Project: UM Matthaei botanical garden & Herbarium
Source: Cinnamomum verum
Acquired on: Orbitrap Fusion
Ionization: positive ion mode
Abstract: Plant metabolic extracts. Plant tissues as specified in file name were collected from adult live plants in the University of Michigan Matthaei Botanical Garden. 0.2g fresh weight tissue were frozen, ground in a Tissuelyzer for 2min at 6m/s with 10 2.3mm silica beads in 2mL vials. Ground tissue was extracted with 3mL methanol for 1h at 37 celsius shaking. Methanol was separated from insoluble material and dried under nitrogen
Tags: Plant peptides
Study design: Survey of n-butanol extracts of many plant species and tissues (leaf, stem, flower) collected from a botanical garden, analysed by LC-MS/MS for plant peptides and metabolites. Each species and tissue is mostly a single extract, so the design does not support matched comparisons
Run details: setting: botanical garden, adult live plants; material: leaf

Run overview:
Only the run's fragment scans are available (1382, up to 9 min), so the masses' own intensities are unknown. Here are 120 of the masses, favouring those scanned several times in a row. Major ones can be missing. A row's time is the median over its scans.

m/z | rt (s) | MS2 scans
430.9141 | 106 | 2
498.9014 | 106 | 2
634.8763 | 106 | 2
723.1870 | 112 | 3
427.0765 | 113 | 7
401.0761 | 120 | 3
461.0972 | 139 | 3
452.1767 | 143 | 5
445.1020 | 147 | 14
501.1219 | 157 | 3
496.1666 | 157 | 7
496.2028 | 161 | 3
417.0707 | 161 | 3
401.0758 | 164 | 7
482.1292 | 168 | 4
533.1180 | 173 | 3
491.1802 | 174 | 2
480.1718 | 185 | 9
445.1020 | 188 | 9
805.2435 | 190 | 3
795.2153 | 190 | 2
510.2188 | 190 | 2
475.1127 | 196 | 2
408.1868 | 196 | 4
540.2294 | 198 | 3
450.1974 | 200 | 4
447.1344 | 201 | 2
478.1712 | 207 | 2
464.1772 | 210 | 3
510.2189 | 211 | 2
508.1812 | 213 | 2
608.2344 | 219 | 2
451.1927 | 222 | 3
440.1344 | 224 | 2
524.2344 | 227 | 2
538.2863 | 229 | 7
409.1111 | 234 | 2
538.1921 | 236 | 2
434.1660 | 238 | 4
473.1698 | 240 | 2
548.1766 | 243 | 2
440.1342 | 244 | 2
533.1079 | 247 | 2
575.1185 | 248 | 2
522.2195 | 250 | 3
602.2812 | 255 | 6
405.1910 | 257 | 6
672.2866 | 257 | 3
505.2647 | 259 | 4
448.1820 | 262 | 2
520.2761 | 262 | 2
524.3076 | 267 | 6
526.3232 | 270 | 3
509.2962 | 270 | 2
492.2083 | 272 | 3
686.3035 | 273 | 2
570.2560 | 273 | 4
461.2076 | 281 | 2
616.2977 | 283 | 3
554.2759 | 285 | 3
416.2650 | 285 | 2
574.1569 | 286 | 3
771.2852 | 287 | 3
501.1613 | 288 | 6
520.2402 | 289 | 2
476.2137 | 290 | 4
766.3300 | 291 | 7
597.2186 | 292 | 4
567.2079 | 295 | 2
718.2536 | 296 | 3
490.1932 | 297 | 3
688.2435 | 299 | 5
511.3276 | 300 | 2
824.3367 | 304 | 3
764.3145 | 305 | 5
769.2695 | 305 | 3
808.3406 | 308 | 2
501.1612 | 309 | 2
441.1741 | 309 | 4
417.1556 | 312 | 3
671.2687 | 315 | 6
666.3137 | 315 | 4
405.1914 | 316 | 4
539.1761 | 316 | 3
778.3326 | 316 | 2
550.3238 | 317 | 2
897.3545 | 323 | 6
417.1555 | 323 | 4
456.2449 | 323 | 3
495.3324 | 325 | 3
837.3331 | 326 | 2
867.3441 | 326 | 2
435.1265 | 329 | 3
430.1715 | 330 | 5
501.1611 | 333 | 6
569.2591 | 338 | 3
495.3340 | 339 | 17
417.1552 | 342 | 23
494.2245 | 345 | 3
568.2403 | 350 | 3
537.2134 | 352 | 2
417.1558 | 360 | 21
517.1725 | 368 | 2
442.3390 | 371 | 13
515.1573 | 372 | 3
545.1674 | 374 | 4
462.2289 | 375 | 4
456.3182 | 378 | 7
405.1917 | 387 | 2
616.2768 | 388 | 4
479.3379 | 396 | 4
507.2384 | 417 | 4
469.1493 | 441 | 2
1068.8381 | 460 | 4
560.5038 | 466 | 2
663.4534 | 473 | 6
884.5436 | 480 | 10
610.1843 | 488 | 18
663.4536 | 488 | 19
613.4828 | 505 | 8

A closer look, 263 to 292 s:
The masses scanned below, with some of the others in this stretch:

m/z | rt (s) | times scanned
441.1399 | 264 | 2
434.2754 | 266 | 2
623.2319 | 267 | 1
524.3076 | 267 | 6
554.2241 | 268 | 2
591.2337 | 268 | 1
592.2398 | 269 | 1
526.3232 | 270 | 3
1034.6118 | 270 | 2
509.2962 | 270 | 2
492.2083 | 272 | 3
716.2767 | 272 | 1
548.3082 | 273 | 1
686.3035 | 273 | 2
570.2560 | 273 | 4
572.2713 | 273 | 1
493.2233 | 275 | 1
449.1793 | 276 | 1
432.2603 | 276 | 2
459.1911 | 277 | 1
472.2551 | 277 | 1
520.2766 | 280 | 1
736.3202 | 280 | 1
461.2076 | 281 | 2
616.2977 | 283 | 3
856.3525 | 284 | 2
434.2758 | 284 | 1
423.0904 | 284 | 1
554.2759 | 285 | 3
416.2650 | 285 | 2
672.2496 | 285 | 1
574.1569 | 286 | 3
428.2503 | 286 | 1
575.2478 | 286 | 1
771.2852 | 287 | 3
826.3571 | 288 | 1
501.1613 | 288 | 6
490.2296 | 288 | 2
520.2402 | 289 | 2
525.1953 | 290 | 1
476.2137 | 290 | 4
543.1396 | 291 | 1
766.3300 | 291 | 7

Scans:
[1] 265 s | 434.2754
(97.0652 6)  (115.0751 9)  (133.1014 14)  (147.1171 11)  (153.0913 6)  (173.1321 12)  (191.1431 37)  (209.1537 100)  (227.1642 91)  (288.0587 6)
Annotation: C21H40NO8+; most likely C21H36O8 as [M+NH4]+. No structure assigned.
Assigned peaks:
97.0652 C6H9O+
115.0751 C6H11O2+
133.1014 C10H13+
147.1171 C11H15+
153.0913 C9H13O2+
173.1321 C13H17+
191.1431 C13H19O+
209.1537 C13H21O2+
227.1642 C13H23O3+

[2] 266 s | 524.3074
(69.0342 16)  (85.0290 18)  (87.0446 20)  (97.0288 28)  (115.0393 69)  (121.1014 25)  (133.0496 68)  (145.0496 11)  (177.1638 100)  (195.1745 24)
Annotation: [M+NH4]+ of C24H42O11; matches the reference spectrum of CC(O)C=CC1C(C)CC(OC2OC(COC3OCC(O)(CO)C3O)C(O)C(O)C2O)CC1(C)C. A positional isomer or stereoisomer could give the same spectrum. Compound class: Lipids and lipid-like molecules / Prenol lipids.
Assigned peaks:
69.0342 C4H5O+
85.0290 C4H5O2+
87.0446 C4H7O2+
97.0288 C5H5O2+
115.0393 C5H7O3+
121.1014 C9H13+
133.0496 C5H9O4+
145.0496 C6H9O4+
177.1638 C13H21+
195.1745 C13H23O+

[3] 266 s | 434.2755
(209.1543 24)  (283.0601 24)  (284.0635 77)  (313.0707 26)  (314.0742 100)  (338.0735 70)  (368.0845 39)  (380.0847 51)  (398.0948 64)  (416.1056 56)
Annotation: Ion formula C21H40NO8+; adduct and structure open. A better scan would help confirm this. Some main peaks are unassigned, so the spectrum may be mixed.

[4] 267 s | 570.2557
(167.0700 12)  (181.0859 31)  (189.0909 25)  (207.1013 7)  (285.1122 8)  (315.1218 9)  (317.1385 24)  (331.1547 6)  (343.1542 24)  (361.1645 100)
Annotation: [M+NH4]+ of C27H36O12; a weak lead is COc1cc(C2Oc3c(OC)cc(CCCO)cc3C2COC2OC(CO)C(O)C(O)C2O)cc(OC)c1O or something close to it. Likely class: 2-arylbenzofuran flavonoids.
Assigned peaks:
167.0700 C9H11O3+
181.0859 C10H13O3+
189.0909 C12H13O2+
207.1013 C12H15O3+
285.1122 C17H17O4+
315.1218 C18H19O5+
317.1385 C18H21O5+
331.1547 C19H23O5+
343.1542 C20H23O5+
361.1645 C20H25O6+

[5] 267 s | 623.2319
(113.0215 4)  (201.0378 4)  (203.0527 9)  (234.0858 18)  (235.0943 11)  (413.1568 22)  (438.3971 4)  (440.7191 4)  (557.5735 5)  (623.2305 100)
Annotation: C28H40NaO14+; most likely C28H40O14 as [M+Na]+. No structure assigned.
Chance of each structure for C28H40O14 [M+Na]+:
15% COc1cc(C(OC2OC(CO)C(O)C(O)C2O)C(CO)Oc2c(OC)cc(CCCO)cc2OC)cc(OC)c1O (in silico)
85% not listed
Assigned peaks:
113.0215 C3H6NaO3+
201.0378 C6H10NaO6+
203.0527 C6H12NaO6+
234.0858 C11H15NaO4+•
235.0943 C11H16NaO4+
413.1568 C21H26NaO7+
623.2305 C28H40NaO14+ precursor

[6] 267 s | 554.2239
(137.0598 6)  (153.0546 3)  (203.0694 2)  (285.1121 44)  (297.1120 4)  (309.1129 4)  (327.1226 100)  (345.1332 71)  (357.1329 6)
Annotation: C26H36NO12+; most likely C26H32O12 as [M+NH4]+. No structure assigned. Likely class: 2-arylbenzofuran flavonoids.
Assigned peaks:
137.0598 C8H9O2+
285.1121 C17H17O4+
327.1226 C19H19O5+
345.1332 C19H21O6+
357.1329 C20H21O6+ (C6H15NO6 lost)

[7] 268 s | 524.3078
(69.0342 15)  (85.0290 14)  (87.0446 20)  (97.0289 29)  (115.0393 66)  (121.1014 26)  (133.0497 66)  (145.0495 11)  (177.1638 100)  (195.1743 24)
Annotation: [M+NH4]+ of C24H42O11; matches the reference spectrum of CC(O)C=CC1C(C)CC(OC2OC(COC3OCC(O)(CO)C3O)C(O)C(O)C2O)CC1(C)C. Regioisomers cannot be ruled out by MS2. Compound class: Prenol lipids.
Assigned peaks:
69.0342 C4H5O+
85.0290 C4H5O2+
87.0446 C4H7O2+
97.0289 C5H5O2+
115.0393 C5H7O3+
121.1014 C9H13+
133.0497 C5H9O4+
145.0495 C6H9O4+
177.1638 C13H21+
195.1743 C13H23O+

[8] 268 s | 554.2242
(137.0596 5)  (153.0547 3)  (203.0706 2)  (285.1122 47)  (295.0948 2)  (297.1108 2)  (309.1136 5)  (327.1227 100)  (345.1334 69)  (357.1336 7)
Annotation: C26H36NO12+; most likely C26H32O12 as [M+NH4]+. No structure assigned. Likely class: 2-arylbenzofuran flavonoids.
Assigned peaks:
137.0596 C8H9O2+
285.1122 C17H17O4+
327.1227 C19H19O5+
345.1334 C19H21O6+
357.1336 C20H21O6+ (C6H15NO6 lost)

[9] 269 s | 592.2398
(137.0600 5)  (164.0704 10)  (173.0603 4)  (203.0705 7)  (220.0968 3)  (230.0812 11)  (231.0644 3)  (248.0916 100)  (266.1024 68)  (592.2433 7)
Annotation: Tentative composition C27H39NNaO12+. Another ion of the same compound would help confirm this.
Assigned peaks:
137.0600 C8H9O2+
164.0704 C9H10NO2+
173.0603 C11H9O2+
203.0705 C12H11O3+
230.0812 C13H12NO3+
248.0916 C13H14NO4+
266.1024 C13H16NO5+
592.2433 C27H39NNaO12+ precursor

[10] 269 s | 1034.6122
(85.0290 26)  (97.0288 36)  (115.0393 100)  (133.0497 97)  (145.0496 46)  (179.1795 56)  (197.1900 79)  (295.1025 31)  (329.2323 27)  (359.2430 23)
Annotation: C48H92NO22+; most likely C24H44O11 as [2M+NH4]+. No structure assigned. Another ion of the same compound would help confirm this.
Assigned peaks:
85.0290 C4H5O2+
97.0288 C5H5O2+
115.0393 C5H7O3+
133.0497 C5H9O4+
145.0496 C6H9O4+
179.1795 C13H23+
197.1900 C13H25O+
295.1025 C11H19O9+
329.2323 C18H33O5+
359.2430 C19H35O6+

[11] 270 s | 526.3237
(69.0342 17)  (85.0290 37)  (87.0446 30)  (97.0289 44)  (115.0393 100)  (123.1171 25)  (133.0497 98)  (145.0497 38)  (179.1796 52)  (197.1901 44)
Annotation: Comes out with scan 10, and together they fit one molecule, C24H44O11, as [2M+NH4]+ there and [M+NH4]+ here. [M+NH4]+ of C24H44O11; a weak lead is CC(O)CCC1C(C)CC(OC2OC(COC3OCC(O)(CO)C3O)C(O)C(O)C2O)CC1(C)C or something close to it.
Assigned peaks:
69.0342 C4H5O+
85.0290 C4H5O2+
87.0446 C4H7O2+
97.0289 C5H5O2+
115.0393 C5H7O3+
123.1171 C9H15+
133.0497 C5H9O4+
145.0497 C6H9O4+
179.1796 C13H23+
197.1901 C13H25O+

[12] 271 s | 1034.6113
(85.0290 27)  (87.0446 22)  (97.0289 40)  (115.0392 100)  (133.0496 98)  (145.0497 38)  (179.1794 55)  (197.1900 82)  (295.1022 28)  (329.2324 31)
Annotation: Elutes with scan 11, and together they fit one molecule, C24H44O11, as [M+NH4]+ there and [2M+NH4]+ here. The ion is then C48H92NO22+.
Assigned peaks:
85.0290 C4H5O2+
87.0446 C4H7O2+
97.0289 C5H5O2+
115.0392 C5H7O3+
133.0496 C5H9O4+
145.0497 C6H9O4+
179.1794 C13H23+
197.1900 C13H25O+
295.1022 C11H19O9+
329.2324 C18H33O5+

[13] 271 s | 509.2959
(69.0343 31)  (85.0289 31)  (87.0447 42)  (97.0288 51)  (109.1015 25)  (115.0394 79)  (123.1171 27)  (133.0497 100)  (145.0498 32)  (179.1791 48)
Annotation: Appears at about the same time as scan 11, and the two masses fit one molecule, C24H44O11, as [M+NH4]+ there and [M+H]+ here. The ion is then C24H45O11+.
Assigned peaks:
69.0343 C4H5O+
85.0289 C4H5O2+
87.0447 C4H7O2+
97.0288 C5H5O2+
109.1015 C8H13+
115.0394 C5H7O3+
123.1171 C9H15+
133.0497 C5H9O4+
145.0498 C6H9O4+
179.1791 C13H23+

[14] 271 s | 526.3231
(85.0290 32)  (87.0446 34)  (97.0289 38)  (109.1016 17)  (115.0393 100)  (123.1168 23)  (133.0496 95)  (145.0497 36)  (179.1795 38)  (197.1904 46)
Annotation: Elutes with scan 10, and the two masses fit one molecule, C24H44O11, as [2M+NH4]+ there and [M+NH4]+ here. [M+NH4]+ of C24H44O11; a weak lead is CC(O)CCC1C(C)CC(OC2OC(COC3OCC(O)(CO)C3O)C(O)C(O)C2O)CC1(C)C or something close to it.
Assigned peaks:
85.0290 C4H5O2+
87.0446 C4H7O2+
97.0289 C5H5O2+
109.1016 C8H13+
115.0393 C5H7O3+
123.1168 C9H15+
133.0496 C5H9O4+
145.0497 C6H9O4+
179.1795 C13H23+
197.1904 C13H25O+

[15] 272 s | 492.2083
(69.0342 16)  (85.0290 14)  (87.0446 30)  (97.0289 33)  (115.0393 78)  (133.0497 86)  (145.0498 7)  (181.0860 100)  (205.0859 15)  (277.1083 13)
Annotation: [M+NH4]+ of C21H30O12; a weak lead is C=CCc1cc(OC)c(O)c(OC2OC(COC3OCC(O)(CO)C3O)C(O)C(O)C2O)c1 or something close to it. Likely class: Organooxygen compounds.
Assigned peaks:
69.0342 C4H5O+
85.0290 C4H5O2+
87.0446 C4H7O2+
97.0289 C5H5O2+
115.0393 C5H7O3+
133.0497 C5H9O4+
145.0498 C6H9O4+
181.0860 C10H13O3+
205.0859 C12H13O3+

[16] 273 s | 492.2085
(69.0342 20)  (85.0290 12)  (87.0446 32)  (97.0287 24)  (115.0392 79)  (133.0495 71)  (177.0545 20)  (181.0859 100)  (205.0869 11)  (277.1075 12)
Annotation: [M+NH4]+ of C21H30O12; a weak lead is C=CCc1cc(OC)c(O)c(OC2OC(COC3OCC(O)(CO)C3O)C(O)C(O)C2O)c1 or something close to it. Likely class: Organooxygen compounds.
Assigned peaks:
69.0342 C4H5O+
85.0290 C4H5O2+
87.0446 C4H7O2+
97.0287 C5H5O2+
115.0392 C5H7O3+
133.0495 C5H9O4+
177.0545 C10H9O3+
181.0859 C10H13O3+
205.0869 C12H13O3+

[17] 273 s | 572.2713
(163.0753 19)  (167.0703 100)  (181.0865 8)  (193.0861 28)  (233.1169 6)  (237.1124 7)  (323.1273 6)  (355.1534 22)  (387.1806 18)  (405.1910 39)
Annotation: [M+NH4]+ of C27H38O12; a weak lead is Ssioriside, COc1cc(CC(CO)C(COC2OCC(O)C(O)C2O)Cc2cc(OC)c(O)c(OC)c2)cc(OC)c1O or something close to it. Likely class: Lignan glycosides.
Assigned peaks:
163.0753 C10H11O2+
167.0703 C9H11O3+
181.0865 C10H13O3+
193.0861 C11H13O3+
233.1169 C14H17O3+
237.1124 C13H17O4+
405.1910 C22H29O7+ (C5H13NO5 lost)

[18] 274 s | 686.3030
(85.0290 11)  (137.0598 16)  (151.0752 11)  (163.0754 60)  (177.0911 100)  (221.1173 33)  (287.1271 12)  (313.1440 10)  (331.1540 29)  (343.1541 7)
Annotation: C32H48NO15+; most likely C32H44O15 as [M+NH4]+. No structure assigned. Likely class: 2-arylbenzofuran flavonoids.
Chance of each structure for C32H44O15 [M+NH4]+:
18% COc1cc(C2Oc3c(OC)cc(CCCO)cc3C2COC2OC(COC3OC(C)C(O)C(O)C3O)C(O)C(O)C2O)ccc1O
14% COc1cc(C2Oc3c(OC)cc(CCCOC4OC(CO)C(O)C(O)C4O)cc3C2COC2OC(C)C(O)C(O)C2O)ccc1O
6% COc1cc(C2Oc3c(OC)cc(CCCO)cc3C2COC2OC(CO)C(O)C(O)C2O)ccc1OC1OC(C)C(O)C(O)C1O (in silico)
62% not listed
Assigned peaks:
85.0290 C4H5O2+
137.0598 C8H9O2+
151.0752 C9H11O2+
163.0754 C10H11O2+
177.0911 C11H13O2+
221.1173 C13H17O3+
287.1271 C17H19O4+
313.1440 C19H21O4+
331.1540 C19H23O5+
343.1541 C20H23O5+

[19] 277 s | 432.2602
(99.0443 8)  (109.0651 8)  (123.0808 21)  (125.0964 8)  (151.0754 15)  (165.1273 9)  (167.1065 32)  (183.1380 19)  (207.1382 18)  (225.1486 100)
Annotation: Tentative composition C21H38NO8+. A better scan would help confirm this.
Assigned peaks:
99.0443 C5H7O2+
109.0651 C7H9O+
123.0808 C8H11O+
125.0964 C8H13O+
151.0754 C9H11O2+
165.1273 C11H17O+
167.1065 C10H15O2+
183.1380 C11H19O2+
207.1382 C13H19O2+
225.1486 C13H21O3+

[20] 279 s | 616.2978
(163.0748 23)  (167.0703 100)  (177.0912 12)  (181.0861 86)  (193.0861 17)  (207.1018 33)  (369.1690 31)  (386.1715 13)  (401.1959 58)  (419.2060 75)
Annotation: C29H46NO13+; most likely C29H42O13 as [M+NH4]+. No structure assigned. Likely class: Lignan glycosides.
Assigned peaks:
163.0748 C10H11O2+
167.0703 C9H11O3+
177.0912 C11H13O2+
181.0861 C10H13O3+
193.0861 C11H13O3+
207.1018 C12H15O3+
419.2060 C23H31O7+ (C6H15NO6 lost)

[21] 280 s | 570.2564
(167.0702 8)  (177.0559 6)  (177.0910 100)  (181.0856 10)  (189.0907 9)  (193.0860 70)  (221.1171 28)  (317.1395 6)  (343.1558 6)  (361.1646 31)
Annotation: [M+NH4]+ of C27H36O12; a weak lead is COc1cc(C2Oc3c(OC)cc(CCCO)cc3C2COC2OC(CO)C(O)C(O)C2O)cc(OC)c1O or something close to it. Likely class: 2-arylbenzofuran flavonoids.
Chance of each structure for C27H36O12 [M+NH4]+:
25% COc1cc(C2Oc3c(OC)cc(CCCO)cc3C2COC2OC(CO)C(O)C(O)C2O)cc(OC)c1O
75% not listed
Assigned peaks:
167.0702 C9H11O3+
177.0910 C11H13O2+
181.0856 C10H13O3+
189.0907 C12H13O2+
193.0860 C11H13O3+
221.1171 C13H17O3+
317.1395 C18H21O5+
343.1558 C20H23O5+
361.1646 C20H25O6+

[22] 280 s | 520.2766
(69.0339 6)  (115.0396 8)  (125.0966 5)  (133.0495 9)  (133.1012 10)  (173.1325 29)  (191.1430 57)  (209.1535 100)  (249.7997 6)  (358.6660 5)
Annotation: [M+NH4]+ of C24H38O11; a weak lead is CC1=C(C=CC(C)OC2OC(CO)C(O)C(O)C2OC2OCC(O)(CO)C2O)C(C)(C)CC(=O)C1 or something close to it. Likely class: Fatty Acyls.
Chance of each structure for C24H38O11 [M+NH4]+:
14% CC1=C(C=CC(C)OC2OC(CO)C(O)C(O)C2OC2OCC(O)(CO)C2O)C(C)(C)CC(=O)C1
12% CC(=O)C=CC1=C(C)CC(OC2OC(COC3OCC(O)(CO)C3O)C(O)C(O)C2O)CC1(C)C
3% Eriojaposide A, CC1=CC(=O)CC(C)(C)C1C=CC(C)OC1OC(COC2OCC(O)C(O)C2O)C(O)C(O)C1O
71% not listed
Assigned peaks:
69.0339 C4H5O+
115.0396 C5H7O3+
125.0966 C8H13O+
133.0495 C5H9O4+
133.1012 C10H13+
173.1325 C13H17+
191.1430 C13H19O+
209.1535 C13H21O2+

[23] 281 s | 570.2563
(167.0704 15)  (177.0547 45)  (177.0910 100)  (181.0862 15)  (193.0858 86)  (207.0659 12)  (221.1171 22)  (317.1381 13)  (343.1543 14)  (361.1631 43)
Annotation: [M+NH4]+ of C27H36O12; a weak lead is COc1cc(C2Oc3c(OC)cc(CCCO)cc3C2COC2OC(CO)C(O)C(O)C2O)cc(OC)c1O or something close to it. Likely class: 2-arylbenzofuran flavonoids.
Chance of each structure for C27H36O12 [M+NH4]+:
24% COc1cc(C2Oc3c(OC)cc(CCCO)cc3C2COC2OC(CO)C(O)C(O)C2O)cc(OC)c1O
76% not listed
Assigned peaks:
167.0704 C9H11O3+
177.0547 C10H9O3+
177.0910 C11H13O2+
181.0862 C10H13O3+
193.0858 C11H13O3+
207.0659 C11H11O4+
221.1171 C13H17O3+
317.1381 C18H21O5+
343.1543 C20H23O5+
361.1631 C20H25O6+

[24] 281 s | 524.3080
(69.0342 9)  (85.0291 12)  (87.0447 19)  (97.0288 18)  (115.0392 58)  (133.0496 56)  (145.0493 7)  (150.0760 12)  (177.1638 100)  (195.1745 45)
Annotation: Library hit: CC(O)C=CC1C(C)CC(OC2OC(COC3OCC(O)(CO)C3O)C(O)C(O)C2O)CC1(C)C; C24H42O11; [M+NH4]+. Stereochemistry is not determined. Belongs to Lipids and lipid-like molecules / Prenol lipids.
Assigned peaks:
85.0291 C4H5O2+
87.0447 C4H7O2+
97.0288 C5H5O2+
115.0392 C5H7O3+
133.0496 C5H9O4+
145.0493 C6H9O4+
150.0760 C5H12NO4+
177.1638 C13H21+
195.1745 C13H23O+

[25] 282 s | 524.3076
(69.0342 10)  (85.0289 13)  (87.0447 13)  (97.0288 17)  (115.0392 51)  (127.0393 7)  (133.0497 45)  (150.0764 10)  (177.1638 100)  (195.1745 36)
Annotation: Level 2: C24H42O11 | [M+NH4]+ | C1(C=CC(C)O)C(C)CC(OC2OC(COC3OCC(O)(CO)C3O)C(O)C(O)C2O)CC1(C)C Isomers are not excluded. Class: Lipids and lipid-like molecules / Prenol lipids.
Assigned peaks:
85.0289 C4H5O2+
87.0447 C4H7O2+
97.0288 C5H5O2+
115.0392 C5H7O3+
127.0393 C6H7O3+
133.0497 C5H9O4+
150.0764 C5H12NO4+
177.1638 C13H21+
195.1745 C13H23O+

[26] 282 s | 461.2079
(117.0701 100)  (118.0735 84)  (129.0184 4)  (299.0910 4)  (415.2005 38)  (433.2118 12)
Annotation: Mass differences fit CO to 433.2118. Ranked ion formulas (unconfirmed): C27H29N2O5+ 0.80. The first would be C27H28N2O5 as [M+H]+. Assuming C27H29N2O5+: fragments: 433.2118 C26H29N2O4+, 415.2005 C26H27N2O3+, 299.0910 C17H15O5+, 117.0701 C9H9+.

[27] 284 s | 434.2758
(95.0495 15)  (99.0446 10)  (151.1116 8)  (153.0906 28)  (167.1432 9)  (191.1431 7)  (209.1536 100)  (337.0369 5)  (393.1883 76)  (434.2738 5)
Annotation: C21H40NO8+; most likely C21H36O8 as [M+NH4]+. No structure assigned.
Assigned peaks:
95.0495 C6H7O+
99.0446 C5H7O2+
151.1116 C10H15O+
153.0906 C9H13O2+
167.1432 C11H19O+
191.1431 C13H19O+
209.1536 C13H21O2+
434.2738 C21H40NO8+ precursor

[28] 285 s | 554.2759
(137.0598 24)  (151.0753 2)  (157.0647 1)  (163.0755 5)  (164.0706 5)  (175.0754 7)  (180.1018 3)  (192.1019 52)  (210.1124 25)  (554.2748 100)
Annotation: Ranked ion formulas (unconfirmed): C31H40NO8+ 0.61. Assuming C31H40NO8+: assigned ions: 210.1124 C11H16NO3+, 192.1019 C11H14NO2+, 180.1018 C10H14NO2+, 175.0754 C11H11O2+, 164.0706 C9H10NO2+, 163.0755 C10H11O2+, 151.0753 C9H11O2+, 137.0598 C8H9O2+.

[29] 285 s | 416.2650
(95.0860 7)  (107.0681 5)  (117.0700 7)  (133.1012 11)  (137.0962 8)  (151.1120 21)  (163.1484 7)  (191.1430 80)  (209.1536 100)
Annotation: C21H38NO7+; most likely C21H34O7 as [M+NH4]+. No structure assigned.
Assigned peaks:
95.0860 C7H11+
117.0700 C9H9+
133.1012 C10H13+
137.0962 C9H13O+
151.1120 C10H15O+
163.1484 C12H19+
191.1430 C13H19O+
209.1536 C13H21O2+

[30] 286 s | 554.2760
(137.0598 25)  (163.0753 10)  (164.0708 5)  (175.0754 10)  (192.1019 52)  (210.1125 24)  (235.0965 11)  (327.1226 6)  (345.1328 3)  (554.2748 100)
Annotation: Ranked ion formulas (unconfirmed): C31H40NO8+ 0.66; C26H45NNaO8S+ 0.15. Assuming C31H40NO8+: peaks explained: 345.1328 C19H21O6+, 327.1226 C19H19O5+, 235.0965 C13H15O4+, 210.1125 C11H16NO3+, 192.1019 C11H14NO2+, 175.0754 C11H11O2+, 164.0708 C9H10NO2+, 163.0753 C10H11O2+, 137.0598 C8H9O2+.

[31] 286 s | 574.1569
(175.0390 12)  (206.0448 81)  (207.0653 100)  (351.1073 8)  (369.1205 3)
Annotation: C27H28NO13+; most likely C27H27NO13 as [M+H]+. No structure assigned. Likely class: Organooxygen compounds.
Assigned peaks:
175.0390 C10H7O3+
206.0448 C10H8NO4+
207.0653 C11H11O4+
351.1073 C17H19O8+

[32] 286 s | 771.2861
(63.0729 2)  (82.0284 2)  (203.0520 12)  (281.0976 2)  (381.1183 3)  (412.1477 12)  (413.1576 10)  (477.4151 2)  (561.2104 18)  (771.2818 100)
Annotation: C37H48NaO16+; most likely C37H48O16 as [M+Na]+. No structure assigned.
Chance of each structure for C37H48O16 [M+Na]+:
11% COc1cc(C(OC2OC(CO)C(O)C(O)C2O)C(CO)Oc2c(OC)cc(C3Oc4c(OC)cc(CCCO)cc4C3CO)cc2OC)ccc1O (in silico)
4% COc1cc(C(O)C(COC2OC(CO)C(O)C(O)C2O)Oc2c(OC)cc(C3Oc4c(OC)cc(CCCO)cc4C3CO)cc2OC)ccc1O (in silico)
3% COc1cc(CC2COC(c3cc(OC)c(OC(CO)C(OC4OC(CO)C(O)C(O)C4O)c4ccc(O)c(OC)c4)c(OC)c3)C2CO)ccc1O (in silico)
82% not listed
Assigned peaks:
203.0520 C6H12NaO6+
281.0976 C21H13O+
381.1183 C18H21O9+
413.1576 C21H26NaO7+
561.2104 C30H34NaO9+
771.2818 C37H48NaO16+ precursor

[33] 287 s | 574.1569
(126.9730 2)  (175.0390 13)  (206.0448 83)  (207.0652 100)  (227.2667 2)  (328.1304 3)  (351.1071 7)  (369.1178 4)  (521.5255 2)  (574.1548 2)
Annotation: C27H28NO13+; most likely C27H27NO13 as [M+H]+. No structure assigned. Likely class: Organooxygen compounds.
Assigned peaks:
175.0390 C10H7O3+
206.0448 C10H8NO4+
207.0652 C11H11O4+
351.1071 C17H19O8+
574.1548 C27H28NO13+ precursor

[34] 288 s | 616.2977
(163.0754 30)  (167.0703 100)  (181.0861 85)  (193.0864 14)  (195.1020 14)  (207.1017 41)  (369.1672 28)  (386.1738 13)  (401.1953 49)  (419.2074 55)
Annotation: C29H46NO13+; most likely C29H42O13 as [M+NH4]+. No structure assigned. Likely class: Lignan glycosides.
Assigned peaks:
163.0754 C10H11O2+
167.0703 C9H11O3+
181.0861 C10H13O3+
193.0864 C11H13O3+
195.1020 C11H15O3+
207.1017 C12H15O3+
419.2074 C23H31O7+ (C6H15NO6 lost)

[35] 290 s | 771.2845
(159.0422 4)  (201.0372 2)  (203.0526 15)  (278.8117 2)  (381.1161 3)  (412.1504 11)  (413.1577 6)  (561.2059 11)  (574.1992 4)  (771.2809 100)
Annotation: C37H48NaO16+; most likely C37H48O16 as [M+Na]+. No structure assigned.
Chance of each structure for C37H48O16 [M+Na]+:
11% COc1cc(C(OC2OC(CO)C(O)C(O)C2O)C(CO)Oc2c(OC)cc(C3Oc4c(OC)cc(CCCO)cc4C3CO)cc2OC)ccc1O (in silico)
4% COc1cc(C(O)C(COC2OC(CO)C(O)C(O)C2O)Oc2c(OC)cc(C3Oc4c(OC)cc(CCCO)cc4C3CO)cc2OC)ccc1O (in silico)
3% COc1cc(CC2COC(c3cc(OC)c(OC(CO)C(OC4OC(CO)C(O)C(O)C4O)c4ccc(O)c(OC)c4)c(OC)c3)C2CO)ccc1O (in silico)
82% not listed
Assigned peaks:
159.0422 C8H8NaO2+
201.0372 C6H10NaO6+
203.0526 C6H12NaO6+
381.1161 C16H22NaO9+
413.1577 C21H26NaO7+
771.2809 C37H48NaO16+ precursor

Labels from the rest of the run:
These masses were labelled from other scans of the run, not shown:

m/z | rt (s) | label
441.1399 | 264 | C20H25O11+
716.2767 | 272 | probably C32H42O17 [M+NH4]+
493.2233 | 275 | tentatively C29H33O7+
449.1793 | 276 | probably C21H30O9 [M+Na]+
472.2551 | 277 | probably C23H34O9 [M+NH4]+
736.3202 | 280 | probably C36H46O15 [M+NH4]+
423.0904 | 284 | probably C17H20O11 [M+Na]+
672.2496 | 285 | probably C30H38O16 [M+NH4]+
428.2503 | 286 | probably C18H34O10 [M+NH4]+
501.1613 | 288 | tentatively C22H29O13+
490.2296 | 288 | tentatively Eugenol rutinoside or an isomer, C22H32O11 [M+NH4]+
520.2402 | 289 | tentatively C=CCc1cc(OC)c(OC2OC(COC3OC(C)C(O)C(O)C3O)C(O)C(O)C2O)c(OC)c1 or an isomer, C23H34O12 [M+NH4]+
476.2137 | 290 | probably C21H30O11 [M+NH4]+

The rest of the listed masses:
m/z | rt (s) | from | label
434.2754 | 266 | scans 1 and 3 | probably C21H36O8 [M+NH4]+
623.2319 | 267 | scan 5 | probably C28H40O14 [M+Na]+
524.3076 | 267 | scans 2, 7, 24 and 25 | putatively CC(O)C=CC1C(C)CC(OC2OC(COC3OCC(O)(CO)C3O)C(O)C(O)C2O)CC1(C)C or an isomer, C24H42O11 [M+NH4]+
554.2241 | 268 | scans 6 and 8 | probably C26H32O12 [M+NH4]+
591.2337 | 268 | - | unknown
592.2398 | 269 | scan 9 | tentatively C27H39NNaO12+
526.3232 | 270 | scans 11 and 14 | tentatively CC(O)CCC1C(C)CC(OC2OC(COC3OCC(O)(CO)C3O)C(O)C(O)C2O)CC1(C)C or an isomer, C24H44O11 [M+NH4]+
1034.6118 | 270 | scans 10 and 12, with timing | probably [2M+NH4]+ of the molecule that gives 526.3232 (C24H44O11)
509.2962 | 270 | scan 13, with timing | probably [M+H]+ of the molecule that gives 526.3232 (C24H44O11)
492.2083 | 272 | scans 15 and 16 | tentatively C=CCc1cc(OC)c(O)c(OC2OC(COC3OCC(O)(CO)C3O)C(O)C(O)C2O)c1 or an isomer, C21H30O12 [M+NH4]+
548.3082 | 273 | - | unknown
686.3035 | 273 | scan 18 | probably C32H44O15 [M+NH4]+
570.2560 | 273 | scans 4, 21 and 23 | tentatively COc1cc(C2Oc3c(OC)cc(CCCO)cc3C2COC2OC(CO)C(O)C(O)C2O)cc(OC)c1O or an isomer, C27H36O12 [M+NH4]+
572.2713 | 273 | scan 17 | tentatively Ssioriside or an isomer, C27H38O12 [M+NH4]+
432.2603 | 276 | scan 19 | tentatively C21H38NO8+
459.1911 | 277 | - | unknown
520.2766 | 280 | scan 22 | tentatively CC1=C(C=CC(C)OC2OC(CO)C(O)C(O)C2OC2OCC(O)(CO)C2O)C(C)(C)CC(=O)C1 or an isomer, C24H38O11 [M+NH4]+
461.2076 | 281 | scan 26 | unknown
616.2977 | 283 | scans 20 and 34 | probably C29H42O13 [M+NH4]+
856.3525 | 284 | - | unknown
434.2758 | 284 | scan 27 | probably C21H36O8 [M+NH4]+
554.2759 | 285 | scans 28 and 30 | unknown
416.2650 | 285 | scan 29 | probably C21H34O7 [M+NH4]+
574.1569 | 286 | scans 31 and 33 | probably C27H27NO13 [M+H]+
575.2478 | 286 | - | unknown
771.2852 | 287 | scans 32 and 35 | probably C37H48O16 [M+Na]+
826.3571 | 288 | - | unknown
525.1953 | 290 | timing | probably [M+Na]+ of the molecule that gives 520.2402 (C23H34O12)
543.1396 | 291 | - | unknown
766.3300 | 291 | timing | probably [M+NH4]+ of the molecule that gives 771.2852 (C37H48O16)

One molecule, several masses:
- At 270 s, 3 masses probably come from one molecule, tentatively CC(O)CCC1C(C)CC(OC2OC(COC3OCC(O)(CO)C3O)C(O)C(O)C2O)CC1(C)C or an isomer (C24H44O11): 526.3232 [M+NH4]+, 509.2962 [M+H]+ and 1034.6118 [2M+NH4]+.
- At 287 s, 2 masses probably come from one molecule, C37H48O16: 771.2852 [M+Na]+ and 766.3300 [M+NH4]+.
- At 289 s, 2 masses probably come from one molecule, tentatively C=CCc1cc(OC)c(OC2OC(COC3OC(C)C(O)C(O)C3O)C(O)C(O)C2O)c(OC)c1 or an isomer (C23H34O12): 520.2402 [M+NH4]+ and 525.1953 [M+Na]+.